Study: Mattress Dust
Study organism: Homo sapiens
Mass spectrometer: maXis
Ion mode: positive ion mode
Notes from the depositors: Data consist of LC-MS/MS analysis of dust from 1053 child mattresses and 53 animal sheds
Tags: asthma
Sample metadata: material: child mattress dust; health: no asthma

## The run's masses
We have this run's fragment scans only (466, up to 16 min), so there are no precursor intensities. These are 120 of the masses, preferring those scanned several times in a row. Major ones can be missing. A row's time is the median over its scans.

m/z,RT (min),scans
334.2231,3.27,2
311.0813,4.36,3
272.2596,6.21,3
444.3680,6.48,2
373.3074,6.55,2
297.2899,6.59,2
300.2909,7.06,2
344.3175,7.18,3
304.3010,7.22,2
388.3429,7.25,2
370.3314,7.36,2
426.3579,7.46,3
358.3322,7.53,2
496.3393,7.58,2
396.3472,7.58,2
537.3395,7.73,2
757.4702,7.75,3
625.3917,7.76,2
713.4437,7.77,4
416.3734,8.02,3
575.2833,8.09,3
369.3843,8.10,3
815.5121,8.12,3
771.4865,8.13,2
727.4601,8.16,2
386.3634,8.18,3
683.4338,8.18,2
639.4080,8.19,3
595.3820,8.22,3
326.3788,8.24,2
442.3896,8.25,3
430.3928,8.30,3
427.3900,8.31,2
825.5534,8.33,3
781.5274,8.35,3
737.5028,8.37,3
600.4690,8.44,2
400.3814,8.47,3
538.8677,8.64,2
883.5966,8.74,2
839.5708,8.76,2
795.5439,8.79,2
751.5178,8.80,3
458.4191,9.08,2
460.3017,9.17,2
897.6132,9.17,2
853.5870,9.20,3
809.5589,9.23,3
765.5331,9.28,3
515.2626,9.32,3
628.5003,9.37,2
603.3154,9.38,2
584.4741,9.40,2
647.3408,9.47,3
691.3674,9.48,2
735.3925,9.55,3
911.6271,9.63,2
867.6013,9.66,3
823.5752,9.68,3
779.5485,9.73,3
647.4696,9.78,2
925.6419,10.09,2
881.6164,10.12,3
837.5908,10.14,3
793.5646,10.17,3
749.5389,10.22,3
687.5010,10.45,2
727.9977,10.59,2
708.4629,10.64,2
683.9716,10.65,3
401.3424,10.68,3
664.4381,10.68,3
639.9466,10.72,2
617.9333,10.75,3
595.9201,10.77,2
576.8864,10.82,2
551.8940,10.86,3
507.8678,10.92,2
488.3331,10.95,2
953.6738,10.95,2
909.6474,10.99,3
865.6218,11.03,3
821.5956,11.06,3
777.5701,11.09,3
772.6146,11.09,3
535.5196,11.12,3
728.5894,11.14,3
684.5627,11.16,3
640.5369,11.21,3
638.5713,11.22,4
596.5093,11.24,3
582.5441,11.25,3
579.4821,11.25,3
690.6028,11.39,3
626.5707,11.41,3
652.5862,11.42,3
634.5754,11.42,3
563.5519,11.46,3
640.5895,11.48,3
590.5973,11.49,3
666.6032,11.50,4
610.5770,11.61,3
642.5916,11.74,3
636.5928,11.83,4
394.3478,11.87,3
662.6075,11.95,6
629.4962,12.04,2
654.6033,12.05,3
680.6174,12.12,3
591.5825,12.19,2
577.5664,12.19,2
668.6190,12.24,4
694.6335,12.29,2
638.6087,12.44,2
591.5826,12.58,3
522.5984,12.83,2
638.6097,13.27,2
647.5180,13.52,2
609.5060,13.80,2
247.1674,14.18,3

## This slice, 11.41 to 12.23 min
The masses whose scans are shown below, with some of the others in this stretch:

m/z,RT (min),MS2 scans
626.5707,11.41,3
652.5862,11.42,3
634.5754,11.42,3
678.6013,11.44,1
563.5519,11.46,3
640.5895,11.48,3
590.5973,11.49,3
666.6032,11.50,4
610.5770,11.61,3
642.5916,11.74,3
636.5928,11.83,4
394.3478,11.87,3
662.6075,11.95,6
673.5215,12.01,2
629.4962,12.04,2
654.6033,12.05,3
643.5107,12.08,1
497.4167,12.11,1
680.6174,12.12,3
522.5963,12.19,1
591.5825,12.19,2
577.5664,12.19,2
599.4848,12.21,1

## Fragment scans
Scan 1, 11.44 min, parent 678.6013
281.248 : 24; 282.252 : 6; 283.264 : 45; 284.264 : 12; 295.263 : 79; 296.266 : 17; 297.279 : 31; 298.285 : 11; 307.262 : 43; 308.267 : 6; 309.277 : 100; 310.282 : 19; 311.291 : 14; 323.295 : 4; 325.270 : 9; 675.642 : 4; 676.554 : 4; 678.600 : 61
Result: Tentative composition C42H80NO5+.
Ranked candidates for C42H79NO5 [M+H]+:
- 0.20 CCCCCCCCC=CCCCCCCCC(=O)OCCN(CCO)CCOC(=O)CCCCCCCC=CCCCCCCCC
- 0.80 none of these
Assigned peaks:
- 678.600 = C42H80NO5+ (precursor)
- 325.270 = C20H37O3+
- 323.295 = C21H39O2+
- 311.291 = C20H39O2+
- 309.277 = C20H37O2+
- 307.262 = C20H35O2+
- 297.279 = C19H37O2+
- 295.263 = C19H35O2+
- 283.264 = C18H35O2+
- 281.248 = C18H33O2+

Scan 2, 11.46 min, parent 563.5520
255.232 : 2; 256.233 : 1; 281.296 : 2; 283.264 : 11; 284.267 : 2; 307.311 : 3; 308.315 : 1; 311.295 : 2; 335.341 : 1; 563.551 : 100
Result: [M+H]+ of C36H70N2O2; a weak lead is CCCCCCCCCCCCCCCC(=O)OCCN1CCN=C1CCCCCCCCCCCCCCC or something close to it.
Assigned peaks:
- 563.551 = C36H71N2O2+ (precursor)
- 335.341 = C22H43N2+
- 311.295 = C20H39O2+
- 307.311 = C20H39N2+
- 283.264 = C18H35O2+
- 281.296 = C18H37N2+
- 255.232 = C16H31O2+

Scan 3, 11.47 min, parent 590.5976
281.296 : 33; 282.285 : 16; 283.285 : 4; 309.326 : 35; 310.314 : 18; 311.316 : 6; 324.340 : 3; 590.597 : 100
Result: Formula candidates: C38H76N3O+ 0.59. The first would be C38H75N3O as [M+H]+. Under C38H76N3O+: peaks explained: 324.340 C20H42N3+, 310.314 C20H40NO+, 309.326 C20H41N2+, 281.296 C18H37N2+.

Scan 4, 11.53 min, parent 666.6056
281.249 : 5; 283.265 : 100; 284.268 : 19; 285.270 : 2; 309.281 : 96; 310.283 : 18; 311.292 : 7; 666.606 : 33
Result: C41H80NO5+; most likely C41H80NO5 as [M]+. No structure assigned.
Ranked candidates for C41H80NO5 [M]+:
- 0.20 CCCCCCCCC=CCCCCCCCC(=O)OCC[N+](C)(CCO)CCOC(=O)CCCCCCCCCCCCCCC (in silico)
- 0.80 none of these
Assigned peaks:
- 666.606 = C41H80NO5+ (precursor)
- 311.292 = C20H39O2+
- 309.281 = C20H37O2+
- 283.265 = C18H35O2+
- 281.249 = C18H33O2+

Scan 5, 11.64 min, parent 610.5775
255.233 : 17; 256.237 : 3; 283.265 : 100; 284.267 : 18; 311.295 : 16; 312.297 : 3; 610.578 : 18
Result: Tentative composition C38H76NO4+.
Ranked candidates for C38H76NO4 [M]+:
- 0.36 bis(2-hexadecanoyloxyethyl)-dimethylazanium, CCCCCCCCCCCCCCCC(=O)OCC[N+](C)(C)CCOC(=O)CCCCCCCCCCCCCCC
- 0.64 none of these
Assigned peaks:
- 610.578 = C38H76NO4+ (precursor)
- 311.295 = C20H39O2+
- 283.265 = C18H35O2+
- 255.233 = C16H31O2+

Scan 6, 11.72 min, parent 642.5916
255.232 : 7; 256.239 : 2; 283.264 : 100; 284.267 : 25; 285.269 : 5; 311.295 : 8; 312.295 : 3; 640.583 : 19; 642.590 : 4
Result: Tentative composition C39H78NO5+.

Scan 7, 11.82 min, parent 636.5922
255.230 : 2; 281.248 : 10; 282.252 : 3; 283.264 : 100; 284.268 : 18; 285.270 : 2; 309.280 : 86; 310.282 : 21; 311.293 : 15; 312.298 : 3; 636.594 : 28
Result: C40H78NO4+; most likely C40H78NO4 as [M]+. No structure assigned. Class: Fatty Acyls.
Ranked candidates for C40H78NO4 [M]+:
- 0.21 CCCCCCCCC=CCCCCCCCC(=O)OCC[N+](C)(C)CCOC(=O)CCCCCCCCCCCCCCC (in silico)
- 0.79 none of these
Assigned peaks:
- 636.594 = C40H78NO4+ (precursor)
- 311.293 = C20H39O2+
- 309.280 = C20H37O2+
- 283.264 = C18H35O2+
- 281.248 = C18H33O2+

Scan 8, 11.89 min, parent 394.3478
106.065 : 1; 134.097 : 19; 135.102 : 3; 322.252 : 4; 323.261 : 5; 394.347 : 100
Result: Likely DODPA, CC(C)(C)CC(C)(C)c1ccc(Nc2ccc(C(C)(C)CC(C)(C)C)cc2)cc1 (C28H43N, [M+H]+).
Ranked candidates for C28H43N [M+H]+:
- 0.71 DODPA, CC(C)(C)CC(C)(C)c1ccc(Nc2ccc(C(C)(C)CC(C)(C)C)cc2)cc1
- 0.12 CCCCCC(C)(C)c1ccc(Nc2ccc(C(C)(C)CCCCC)cc2)cc1
- 0.04 CCC(C)(C)C(C)(C)c1ccc(Nc2ccc(C(C)(C)C(C)(C)CC)cc2)cc1
- 0.13 none of these
Assigned peaks:
- 394.347 = C28H44N+ (precursor)
- 322.252 = C23H32N+ loss of C5H12
- 134.097 = C9H12N+
- 106.065 = C7H8N+

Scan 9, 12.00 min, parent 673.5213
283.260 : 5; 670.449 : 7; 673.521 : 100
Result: Tentative composition C40H74KO5+. This ion alone may not settle the call.

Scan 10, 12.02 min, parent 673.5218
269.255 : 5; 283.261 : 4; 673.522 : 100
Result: Tentative composition C40H74KO5+. This ion alone may not settle the call.

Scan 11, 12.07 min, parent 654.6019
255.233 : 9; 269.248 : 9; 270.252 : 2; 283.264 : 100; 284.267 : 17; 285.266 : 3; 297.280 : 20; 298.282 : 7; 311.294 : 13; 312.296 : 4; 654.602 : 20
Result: Tentative composition C40H80NO5+.
Assigned peaks:
- 654.602 = C40H80NO5+ (precursor)
- 311.294 = C20H39O2+
- 297.280 = C19H37O2+
- 283.264 = C18H35O2+
- 269.248 = C17H33O2+
- 255.233 = C16H31O2+

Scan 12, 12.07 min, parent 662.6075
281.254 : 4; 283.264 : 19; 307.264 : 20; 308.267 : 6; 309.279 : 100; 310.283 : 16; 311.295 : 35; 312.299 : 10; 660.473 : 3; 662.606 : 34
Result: [M]+ of C42H80NO4; a weak lead is dimethyl-bis[2-[(Z)-octadec-9-enoyl]oxyethyl]azanium, CCCCCCCCC=CCCCCCCCC(=O)OCC[N+](C)(C)CCOC(=O)CCCCCCCC=CCCCCCCCC or something close to it.
Assigned peaks:
- 662.606 = C42H80NO4+ (precursor)
- 311.295 = C20H39O2+
- 309.279 = C20H37O2+
- 307.264 = C20H35O2+
- 283.264 = C18H35O2+

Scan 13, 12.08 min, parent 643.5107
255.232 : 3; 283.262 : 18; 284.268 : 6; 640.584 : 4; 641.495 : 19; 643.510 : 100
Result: Formula candidates: C37H71O8+ 0.20.

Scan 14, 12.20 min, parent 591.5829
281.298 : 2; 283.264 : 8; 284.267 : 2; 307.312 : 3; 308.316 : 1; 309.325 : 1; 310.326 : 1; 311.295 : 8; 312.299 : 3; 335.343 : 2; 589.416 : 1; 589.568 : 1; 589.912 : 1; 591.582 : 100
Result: Tentative composition C38H75N2O2+.
Assigned peaks:
- 591.582 = C38H75N2O2+ (precursor)
- 335.343 = C22H43N2+
- 311.295 = C20H39O2+
- 309.325 = C20H41N2+
- 307.312 = C20H39N2+
- 283.264 = C18H35O2+
- 281.298 = C18H37N2+

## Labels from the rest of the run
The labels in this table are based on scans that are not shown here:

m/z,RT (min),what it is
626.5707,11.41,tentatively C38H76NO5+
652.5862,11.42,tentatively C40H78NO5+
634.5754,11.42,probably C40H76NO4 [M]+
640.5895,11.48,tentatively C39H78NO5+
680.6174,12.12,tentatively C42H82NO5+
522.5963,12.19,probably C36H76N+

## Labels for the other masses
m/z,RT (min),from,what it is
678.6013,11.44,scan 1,tentatively C42H80NO5+
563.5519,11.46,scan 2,"tentatively CCCCCCCCCCCCCCCC(=O)OCCN1CCN=C1CCCCCCCCCCCCCCC or an isomer, C36H70N2O2 [M+H]+"
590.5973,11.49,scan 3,unknown
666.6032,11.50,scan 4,probably C41H80NO5 [M]+
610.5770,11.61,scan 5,tentatively C38H76NO4+
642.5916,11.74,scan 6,perhaps an isotope peak of C39H78NO5+
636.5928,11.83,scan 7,probably C40H78NO4 [M]+
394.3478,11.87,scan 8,"likely DODPA, C28H43N [M+H]+, usually a lab contaminant"
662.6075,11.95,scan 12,"tentatively dimethyl-bis[2-[(Z)-octadec-9-enoyl]oxyethyl]azanium or an isomer, C42H80NO4 [M]+, usually a lab contaminant"
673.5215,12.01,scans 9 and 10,tentatively C40H74KO5+
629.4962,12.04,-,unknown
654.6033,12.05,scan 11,tentatively C40H80NO5+
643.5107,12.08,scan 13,unknown
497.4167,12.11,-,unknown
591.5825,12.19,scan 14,tentatively C38H75N2O2+
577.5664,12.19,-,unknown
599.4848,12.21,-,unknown